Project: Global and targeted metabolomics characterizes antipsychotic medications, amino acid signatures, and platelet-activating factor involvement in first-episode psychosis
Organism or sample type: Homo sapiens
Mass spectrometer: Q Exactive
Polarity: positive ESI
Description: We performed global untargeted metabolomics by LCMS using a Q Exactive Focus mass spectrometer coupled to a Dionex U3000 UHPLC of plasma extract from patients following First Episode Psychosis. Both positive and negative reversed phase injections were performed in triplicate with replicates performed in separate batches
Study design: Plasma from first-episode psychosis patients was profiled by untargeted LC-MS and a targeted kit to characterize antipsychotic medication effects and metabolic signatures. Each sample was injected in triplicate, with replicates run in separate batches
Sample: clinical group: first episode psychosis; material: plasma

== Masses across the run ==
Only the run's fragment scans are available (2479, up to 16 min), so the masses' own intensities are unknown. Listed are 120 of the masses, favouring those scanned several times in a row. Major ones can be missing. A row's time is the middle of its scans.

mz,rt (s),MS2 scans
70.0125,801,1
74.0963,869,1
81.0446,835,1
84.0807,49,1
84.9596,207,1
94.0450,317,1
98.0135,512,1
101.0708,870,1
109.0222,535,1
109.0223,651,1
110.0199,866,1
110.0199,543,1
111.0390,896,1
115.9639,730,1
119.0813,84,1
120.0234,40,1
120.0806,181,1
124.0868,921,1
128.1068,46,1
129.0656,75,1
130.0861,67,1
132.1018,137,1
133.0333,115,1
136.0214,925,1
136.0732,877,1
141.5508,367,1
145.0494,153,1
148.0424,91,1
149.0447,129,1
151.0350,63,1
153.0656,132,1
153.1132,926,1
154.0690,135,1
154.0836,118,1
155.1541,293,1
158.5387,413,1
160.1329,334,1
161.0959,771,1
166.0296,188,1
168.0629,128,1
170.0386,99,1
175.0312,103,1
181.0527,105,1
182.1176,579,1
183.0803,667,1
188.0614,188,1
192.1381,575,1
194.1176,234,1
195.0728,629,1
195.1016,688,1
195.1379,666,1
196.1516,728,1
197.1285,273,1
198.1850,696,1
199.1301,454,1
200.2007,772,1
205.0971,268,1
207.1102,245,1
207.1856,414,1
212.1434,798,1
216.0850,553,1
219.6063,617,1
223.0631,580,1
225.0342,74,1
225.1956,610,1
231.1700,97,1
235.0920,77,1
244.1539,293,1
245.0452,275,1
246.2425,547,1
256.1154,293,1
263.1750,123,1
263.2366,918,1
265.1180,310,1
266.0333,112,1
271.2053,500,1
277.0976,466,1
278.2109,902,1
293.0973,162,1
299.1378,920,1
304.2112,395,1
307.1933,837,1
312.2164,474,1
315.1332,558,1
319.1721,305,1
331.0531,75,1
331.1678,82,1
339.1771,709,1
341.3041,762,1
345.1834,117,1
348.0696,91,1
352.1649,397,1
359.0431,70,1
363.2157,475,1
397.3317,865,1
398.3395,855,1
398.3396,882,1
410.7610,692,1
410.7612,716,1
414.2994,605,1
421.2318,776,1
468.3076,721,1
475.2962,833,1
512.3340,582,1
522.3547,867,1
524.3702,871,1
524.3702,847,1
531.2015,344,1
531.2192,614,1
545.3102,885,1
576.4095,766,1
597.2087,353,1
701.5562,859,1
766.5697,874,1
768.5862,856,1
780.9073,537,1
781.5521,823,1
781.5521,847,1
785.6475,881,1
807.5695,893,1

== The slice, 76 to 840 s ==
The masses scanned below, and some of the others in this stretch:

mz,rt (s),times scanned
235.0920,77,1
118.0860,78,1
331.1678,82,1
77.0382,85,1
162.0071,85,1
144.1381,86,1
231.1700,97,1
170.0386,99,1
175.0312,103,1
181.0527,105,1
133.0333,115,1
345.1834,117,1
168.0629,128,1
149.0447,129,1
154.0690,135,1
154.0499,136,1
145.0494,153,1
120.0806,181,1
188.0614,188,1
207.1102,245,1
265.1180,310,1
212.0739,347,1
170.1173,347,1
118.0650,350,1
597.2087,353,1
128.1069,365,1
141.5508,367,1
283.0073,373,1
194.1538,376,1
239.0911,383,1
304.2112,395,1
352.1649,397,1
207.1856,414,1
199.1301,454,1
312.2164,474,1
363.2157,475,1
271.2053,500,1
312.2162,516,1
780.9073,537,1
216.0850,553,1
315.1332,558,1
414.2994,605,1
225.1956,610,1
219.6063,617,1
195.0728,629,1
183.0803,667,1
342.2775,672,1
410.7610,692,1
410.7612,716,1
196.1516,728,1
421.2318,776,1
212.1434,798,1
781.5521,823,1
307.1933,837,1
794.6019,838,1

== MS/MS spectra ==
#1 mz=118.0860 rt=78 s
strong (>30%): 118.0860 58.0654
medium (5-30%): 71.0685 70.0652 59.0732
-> Ion formula C5H12NO2+; adduct and structure open. May be an in-source fragment. (p = 1.00).
Fragment ions: 58.0654 C3H8N+ (C2H4O2 lost); 70.0652 C4H8N+ (CH4O2 lost); 118.0860 C5H12NO2+ (precursor)

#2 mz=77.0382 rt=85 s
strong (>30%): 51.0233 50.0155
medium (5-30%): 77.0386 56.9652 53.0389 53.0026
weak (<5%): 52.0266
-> Tentatively Phenol, Oc1ccccc1 (C6H6O, [M+H-H2O]+). (p = 0.67).
Ranked candidates for C6H6O [M+H-H2O]+: 0.67 Phenol, Oc1ccccc1; 0.33 not listed
Fragment ions: 50.0155 C4H2+•; 51.0233 C4H3+ (C2H2 lost); 77.0386 C6H5+ (precursor)

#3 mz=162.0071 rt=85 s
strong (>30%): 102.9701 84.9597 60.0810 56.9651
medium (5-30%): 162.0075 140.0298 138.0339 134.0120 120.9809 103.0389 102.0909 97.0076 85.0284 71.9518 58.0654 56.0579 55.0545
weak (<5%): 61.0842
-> Likely calcium adduct ion: CaC3H8NO4+. (p = 0.65)

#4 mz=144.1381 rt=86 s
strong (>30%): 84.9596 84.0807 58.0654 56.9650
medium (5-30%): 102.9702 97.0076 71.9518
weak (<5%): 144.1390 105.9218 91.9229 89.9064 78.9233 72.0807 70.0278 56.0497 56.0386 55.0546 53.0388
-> Tentative composition C8H18NO+. This spectrum alone may not be enough to confirm it. (p = 0.77).
Ranked candidates for C8H17NO [M+H]+: 0.30 3-(diethylamino)butan-2-one, CCN(CC)C(C)C(C)=O; 0.70 not listed
Fragment ions: 58.0654 C3H8N+ (C5H10O lost); 84.0807 C5H10N+ (C3H8O lost); 144.1390 C8H18NO+ (precursor)

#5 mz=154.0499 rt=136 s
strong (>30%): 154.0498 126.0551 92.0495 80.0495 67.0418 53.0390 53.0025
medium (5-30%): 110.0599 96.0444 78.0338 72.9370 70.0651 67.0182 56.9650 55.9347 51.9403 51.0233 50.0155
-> Ion C7H8NO3+, likely [M+H]+ of C7H7NO3; structure open. (p = 0.77). Likely class: Pyridines and derivatives.
Fragment ions: 50.0155 C4H2+•; 51.0233 C4H3+ (C3H5NO3 lost); 53.0025 C3HO+ (C4H7NO2 lost); 53.0390 C4H5+ (C3H3NO3 lost); 67.0182 C4H3O+ (C3H5NO2 lost); 70.0651 C4H8N+ (C3O3 lost); 78.0338 C5H4N+ (C2H4O3 lost); 80.0495 C5H6N+ (C2H2O3 lost); 92.0495 C6H6N+ (CH2O3 lost); 96.0444 C5H6NO+ (C2H2O2 lost); 110.0599 C6H8NO+ (CO2 lost); 126.0551 C6H8NO2+ (CO lost); 154.0498 C7H8NO3+ (precursor)

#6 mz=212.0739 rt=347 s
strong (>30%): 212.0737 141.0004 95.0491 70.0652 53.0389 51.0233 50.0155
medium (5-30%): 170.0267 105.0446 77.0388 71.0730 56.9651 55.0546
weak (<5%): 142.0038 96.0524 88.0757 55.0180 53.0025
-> Tentative composition C10H14NO2S+. (p = 0.54).
Ranked candidates for C10H13NO2S [M+H]+: 0.44 1-(benzenesulfonyl)pyrrolidine, O=S(=O)(c1ccccc1)N1CCCC1; 0.56 not listed
Fragment ions: 50.0155 C4H2+•; 51.0233 C4H3+ (C6H11NO2S lost); 53.0389 C4H5+ (C6H9NO2S lost); 55.0546 C4H7+ (C6H7NO2S lost); 70.0652 C4H8N+ (C6H6O2S lost); 77.0388 C6H5+ (C4H9NO2S lost); 88.0757 C4H10NO+ (C6H4OS lost); 95.0491 C6H7O+ (C4H7NOS lost); 141.0004 C6H5O2S+ (C4H9N lost); 170.0267 C7H8NO2S+ (C3H6 lost); 212.0737 C10H14NO2S+ (precursor)

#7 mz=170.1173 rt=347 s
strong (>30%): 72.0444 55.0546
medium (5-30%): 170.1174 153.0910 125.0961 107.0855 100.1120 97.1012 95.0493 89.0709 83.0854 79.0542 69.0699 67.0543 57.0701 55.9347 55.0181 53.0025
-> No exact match. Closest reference: Azelaic acid, O=C(O)CCCCCCCC(=O)O ([M+H-H2O]+ 171.1016), shifted by -0.9840 (+HN -O). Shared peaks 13, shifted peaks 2. That gives C9H16NO2+. Likely change: O replaced by NH (such as acid to amide). The scaffold is a hypothesis.
Fragment ions: 55.0181 C3H3O+ (C6H13NO lost); 55.0546 C4H7+ (C5H9NO2 lost); 67.0543 C5H7+ (C4H9NO2 lost); 69.0699 C5H9+ (C4H7NO2 lost); 72.0444 C3H6NO+ (C6H10O lost); 79.0542 C6H7+ (C3H9NO2 lost); 83.0854 C6H11+ (C3H5NO2 lost); 97.1012 C7H13+ (C2H3NO2 lost); 100.1120 C6H14N+ (C3H2O2 lost); 107.0855 C8H11+ (CH5NO2 lost); 125.0961 C8H13O+ (CH3NO lost); 170.1174 C9H16NO2+ (precursor)

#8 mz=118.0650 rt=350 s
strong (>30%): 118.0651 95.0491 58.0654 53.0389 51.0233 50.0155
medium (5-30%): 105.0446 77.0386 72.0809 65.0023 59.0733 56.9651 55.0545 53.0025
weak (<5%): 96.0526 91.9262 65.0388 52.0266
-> Ion formula C8H8N+; adduct and structure open. (p = 0.99).
Fragment ions: 50.0155 C4H2+•; 51.0233 C4H3+ (C4H5N lost); 53.0389 C4H5+ (C4H3N lost); 65.0388 C5H5+ (C3H3N lost); 77.0386 C6H5+ (C2H3N lost); 118.0651 C8H8N+ (precursor)

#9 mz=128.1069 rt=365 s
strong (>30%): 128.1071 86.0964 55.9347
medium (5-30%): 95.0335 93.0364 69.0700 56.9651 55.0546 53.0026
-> Ion C7H14NO+, likely [M+H]+ of C7H13NO; structure open. (p = 0.97).
Ranked candidates: 0.29 1-acetylpiperidine, CC(=O)N1CCCCC1 as [M+H]+; 0.10 3-Amino-5-methylhexanoic acid, CC(C)CC(N)CC(=O)O as [M+H-H2O]+; 0.61 not listed
Fragment ions: 53.0026 C3HO+; 55.0546 C4H7+ (C3H7NO lost); 69.0700 C5H9+ (C2H5NO lost); 86.0964 C5H12N+ (C2H2O lost); 128.1071 C7H14NO+ (precursor)

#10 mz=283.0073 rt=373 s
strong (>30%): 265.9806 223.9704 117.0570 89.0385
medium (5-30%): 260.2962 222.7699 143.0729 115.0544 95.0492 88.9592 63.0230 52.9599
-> Ion C11H12BrN2O2+, likely [M+H]+ of C11H11BrN2O2; structure open. (p = 0.98). Likely class: Indoles and derivatives.
Ranked candidates for C11H11BrN2O2 [M+H]+: 0.33 2-amino-3-(6-bromo-1H-indol-3-yl)propanoic acid, NC(Cc1c[nH]c2cc(Br)ccc12)C(=O)O; 0.22 5-Bromo-tryptophan, NC(Cc1c[nH]c2ccc(Br)cc12)C(=O)O; 0.45 not listed
Fragment ions: 63.0230 C5H3+; 89.0385 C7H5+ (C4H7BrN2O2 lost); 95.0492 C6H7O+ (C5H5BrN2O lost); 115.0544 C9H7+ (C2H5BrN2O2 lost); 117.0570 C8H7N+•; 143.0729 C10H9N+•; 223.9704 C9H7BrNO+ (C2H5NO lost); 265.9806 C11H9BrNO2+ (NH3 lost)

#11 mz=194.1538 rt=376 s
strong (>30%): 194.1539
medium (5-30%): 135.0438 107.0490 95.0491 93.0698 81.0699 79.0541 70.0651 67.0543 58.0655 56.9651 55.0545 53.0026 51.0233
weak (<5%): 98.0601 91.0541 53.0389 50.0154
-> Tentative composition C12H20NO+. (p = 0.75).
Fragment ions: 50.0154 C4H2+•; 51.0233 C4H3+ (C8H17NO lost); 53.0026 C3HO+ (C9H19N lost); 53.0389 C4H5+ (C8H15NO lost); 55.0545 C4H7+ (C8H13NO lost); 58.0655 C3H8N+ (C9H12O lost); 67.0543 C5H7+ (C7H13NO lost); 70.0651 C4H8N+ (C8H12O lost); 79.0541 C6H7+ (C6H13NO lost); 81.0699 C6H9+ (C6H11NO lost); 91.0541 C7H7+ (C5H13NO lost); 93.0698 C7H9+ (C5H11NO lost); 95.0491 C6H7O+ (C6H13N lost); 98.0601 C5H8NO+ (C7H12 lost); 107.0490 C7H7O+ (C5H13N lost); 194.1539 C12H20NO+ (precursor)

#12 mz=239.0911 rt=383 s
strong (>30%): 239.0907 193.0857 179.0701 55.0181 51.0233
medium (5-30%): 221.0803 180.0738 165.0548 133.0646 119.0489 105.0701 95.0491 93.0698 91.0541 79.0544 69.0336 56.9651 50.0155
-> Ion C12H15O5+, likely [M+H]+ of C12H14O5; structure open. (p = 0.87).
Ranked candidates for C12H14O5 [M+H]+: 0.25 3-carboxy-4-methyl-5-propylene-2-furanpropanoic acid, CC=Cc1oc(CCC(=O)O)c(C(=O)O)c1C; 0.03 3,4-dimethyl-5-carboxyethyl-2-furanacrylic acid, Cc1c(C=CC(=O)O)oc(CCC(=O)O)c1C; 0.72 not listed
Fragment ions: 50.0155 C4H2+•; 51.0233 C4H3+ (C8H12O5 lost); 55.0181 C3H3O+ (C9H12O4 lost); 69.0336 C4H5O+ (C8H10O4 lost); 79.0544 C6H7+ (C6H8O5 lost); 91.0541 C7H7+ (C5H8O5 lost); 93.0698 C7H9+ (C5H6O5 lost); 95.0491 C6H7O+ (C6H8O4 lost); 105.0701 C8H9+ (C4H6O5 lost); 119.0489 C8H7O+ (C4H8O4 lost); 133.0646 C9H9O+ (C3H6O4 lost); 165.0548 C9H9O3+ (C3H6O2 lost); 179.0701 C10H11O3+ (C2H4O2 lost); 193.0857 C11H13O3+ (CH2O2 lost); 221.0803 C12H13O4+ (H2O lost); 239.0907 C12H15O5+ (precursor)

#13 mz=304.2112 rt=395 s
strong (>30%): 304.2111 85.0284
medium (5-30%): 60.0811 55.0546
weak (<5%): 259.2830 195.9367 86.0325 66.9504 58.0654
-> CAR 8:0;O, C15H29NO5, [M+H]+; acylcarnitine by its class-specific fragments.
Fragment ions: 55.0546 C4H7+; 60.0811 C3H10N+; 85.0284 C4H5O2+; 304.2111 C15H30NO5+ (precursor)

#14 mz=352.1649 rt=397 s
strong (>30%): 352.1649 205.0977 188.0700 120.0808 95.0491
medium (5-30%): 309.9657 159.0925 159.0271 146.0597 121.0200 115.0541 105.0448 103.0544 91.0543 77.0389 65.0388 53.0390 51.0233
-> Formula C20H21N3O3, ion [M+H]+. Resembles H-phe-trp-oh (NC(Cc1ccccc1)C(=O)NC(Cc1c[nH]c2ccccc12)C(=O)O) but not peak for peak; possibly an isomer. Compound class: Carboxylic acids and derivatives.
Fragment ions: 103.0544 C8H7+; 120.0808 C8H10N+; 146.0597 C9H8NO+; 159.0925 C10H11N2+ (C10H11NO3 lost); 188.0700 C11H10NO2+ (C9H12N2O lost); 205.0977 C11H13N2O2+ (C9H9NO lost); 352.1649 C20H22N3O3+ (precursor)

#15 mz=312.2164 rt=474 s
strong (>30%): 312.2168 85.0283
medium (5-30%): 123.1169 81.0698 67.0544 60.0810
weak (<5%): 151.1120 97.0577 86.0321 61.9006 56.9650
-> Ion formula C17H30NO4+; adduct and structure open. (p = 1.00). Likely class: Fatty Acyls.
Fragment ions: 60.0810 C3H10N+; 67.0544 C5H7+; 81.0698 C6H9+; 85.0283 C4H5O2+; 123.1169 C9H15+ (C8H15NO4 lost); 312.2168 C17H30NO4+ (precursor)

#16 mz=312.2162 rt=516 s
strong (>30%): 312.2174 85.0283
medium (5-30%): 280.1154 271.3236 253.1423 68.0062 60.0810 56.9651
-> Fragments are those of a acylcarnitine. Mass fits CAR 10:2, C17H29NO4, as [M+H]+.
Fragment ions: 60.0810 C3H10N+; 85.0283 C4H5O2+; 253.1423 C14H21O4+ (C3H9N lost); 312.2174 C17H30NO4+ (precursor)

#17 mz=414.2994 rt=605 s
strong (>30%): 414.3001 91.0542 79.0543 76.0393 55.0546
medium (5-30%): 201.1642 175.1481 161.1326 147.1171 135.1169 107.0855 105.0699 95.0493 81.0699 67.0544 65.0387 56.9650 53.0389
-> [M+H-2H2O]+ of C26H43NO5: Glycoursodeoxycholic acid, CC(CCC(=O)NCC(=O)O)C1CCC2C3C(O)CC4CC(O)CCC4(C)C3CCC12C, or an isomer much like it. (p = 0.95). Likely class: Steroids and steroid derivatives.
Ranked candidates: 0.28 Glycoursodeoxycholic acid, CC(CCC(=O)NCC(=O)O)C1CCC2C3C(O)CC4CC(O)CCC4(C)C3CCC12C as [M+H-2H2O]+; 0.07 glycodeoxycholic acid, CC(CCC(=O)NCC(=O)O)C1CCC2C3CCC4CC(O)CCC4(C)C3CC(O)C12C as [M+H-2H2O]+; 0.07 Glycohyodeoxycholic acid, CC(CCC(=O)NCC(=O)O)C1CCC2C3CC(O)C4CC(O)CCC4(C)C3CCC12C as [M+H-2H2O]+; 0.04 CC(CCC(=O)NCC(=O)O)C1CCC2C3CC=C4CC(O)CCC4(C)C3CCC12C as [M+H-H2O]+; 0.54 not listed
Fragment ions: 53.0389 C4H5+; 55.0546 C4H7+; 65.0387 C5H5+; 67.0544 C5H7+; 76.0393 C2H6NO2+; 79.0543 C6H7+; 81.0699 C6H9+; 91.0542 C7H7+; 95.0493 C6H7O+; 105.0699 C8H9+; 107.0855 C8H11+; 135.1169 C10H15+; 147.1171 C11H15+; 161.1326 C12H17+; 175.1481 C13H19+; 201.1642 C15H21+; 414.3001 C26H40NO3+ (precursor)

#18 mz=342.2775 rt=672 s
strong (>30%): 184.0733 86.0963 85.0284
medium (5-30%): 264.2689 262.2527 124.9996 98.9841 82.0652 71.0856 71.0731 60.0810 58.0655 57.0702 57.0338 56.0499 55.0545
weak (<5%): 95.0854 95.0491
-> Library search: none. No confident formula. Small ions: 86.0963 C5H12N+, 85.0284 C4H5O2+, 82.0652 C5H8N+, 71.0856 C5H11+, 60.0810 C3H10N+, 58.0655 C3H8N+, 57.0702 C4H9+, 57.0338 C3H5O+, 56.0499 C3H6N+, 55.0545 C4H7+.

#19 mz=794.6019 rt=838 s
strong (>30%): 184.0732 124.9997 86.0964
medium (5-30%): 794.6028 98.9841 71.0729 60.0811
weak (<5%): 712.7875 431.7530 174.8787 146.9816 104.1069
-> Lipid PC O-38:5 (C46H84NO7P, [M+H]+); chains and positions are not fixed. (p = 0.91).
Fragment ions: 60.0811 C3H10N+; 86.0964 C5H12N+; 98.9841 H4O4P+; 124.9997 C2H6O4P+; 184.0732 C5H15NO4P+; 794.6028 C46H85NO7P+ (precursor)

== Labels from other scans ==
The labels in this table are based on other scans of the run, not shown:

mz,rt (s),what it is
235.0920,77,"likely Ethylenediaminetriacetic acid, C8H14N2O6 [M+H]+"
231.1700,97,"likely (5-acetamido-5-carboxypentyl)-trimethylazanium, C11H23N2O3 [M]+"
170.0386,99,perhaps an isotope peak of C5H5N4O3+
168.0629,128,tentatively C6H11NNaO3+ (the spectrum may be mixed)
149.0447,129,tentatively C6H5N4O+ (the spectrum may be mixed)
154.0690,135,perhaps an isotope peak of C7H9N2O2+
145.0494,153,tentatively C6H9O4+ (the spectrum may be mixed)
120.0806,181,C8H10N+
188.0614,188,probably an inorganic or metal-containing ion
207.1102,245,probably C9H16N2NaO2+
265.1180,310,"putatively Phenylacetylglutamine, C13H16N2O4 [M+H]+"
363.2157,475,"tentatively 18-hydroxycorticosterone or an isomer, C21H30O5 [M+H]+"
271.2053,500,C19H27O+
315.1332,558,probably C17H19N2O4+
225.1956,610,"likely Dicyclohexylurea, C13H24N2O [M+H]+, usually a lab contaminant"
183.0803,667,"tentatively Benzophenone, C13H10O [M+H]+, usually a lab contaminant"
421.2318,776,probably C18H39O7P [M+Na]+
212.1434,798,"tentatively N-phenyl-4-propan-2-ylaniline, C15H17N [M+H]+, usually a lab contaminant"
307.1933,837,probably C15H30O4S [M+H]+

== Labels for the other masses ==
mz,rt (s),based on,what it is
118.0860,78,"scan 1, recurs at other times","C5H12NO2+ (perhaps background, or a peak's tail)"
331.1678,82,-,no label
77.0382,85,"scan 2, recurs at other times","tentatively Phenol, C6H6O [M+H-H2O]+ (perhaps background, or a peak's tail)"
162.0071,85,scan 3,probably a calcium adduct ion
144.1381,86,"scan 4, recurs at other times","tentatively C8H18NO+ (perhaps background, or a peak's tail)"
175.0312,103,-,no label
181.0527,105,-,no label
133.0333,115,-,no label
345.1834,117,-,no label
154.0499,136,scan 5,probably C7H7NO3 [M+H]+
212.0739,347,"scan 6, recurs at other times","tentatively C10H14NO2S+ (perhaps background, or a peak's tail)"
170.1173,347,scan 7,C9H16NO2+
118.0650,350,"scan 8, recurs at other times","C8H8N+ (perhaps background, or a peak's tail)"
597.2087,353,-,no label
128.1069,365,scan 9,probably C7H13NO [M+H]+
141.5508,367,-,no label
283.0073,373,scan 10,probably C11H11BrN2O2 [M+H]+
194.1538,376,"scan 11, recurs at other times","tentatively C12H20NO+ (perhaps background, or a peak's tail)"
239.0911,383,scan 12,probably C12H14O5 [M+H]+
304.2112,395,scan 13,"CAR 8:0;O, C15H29NO5 [M+H]+"
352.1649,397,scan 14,"tentatively H-phe-trp-oh or an isomer, C20H21N3O3 [M+H]+"
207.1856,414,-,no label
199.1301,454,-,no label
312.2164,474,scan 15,C17H30NO4+
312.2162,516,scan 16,"CAR 10:2, C17H29NO4 [M+H]+"
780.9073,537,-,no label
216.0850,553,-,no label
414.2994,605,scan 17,"Glycoursodeoxycholic acid or an isomer, C26H43NO5 [M+H-2H2O]+"
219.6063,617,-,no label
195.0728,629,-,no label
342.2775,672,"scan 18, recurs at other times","no label (perhaps background, or a peak's tail)"
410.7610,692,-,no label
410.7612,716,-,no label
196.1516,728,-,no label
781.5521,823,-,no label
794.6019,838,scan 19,"PC O-38:5, C46H84NO7P [M+H]+"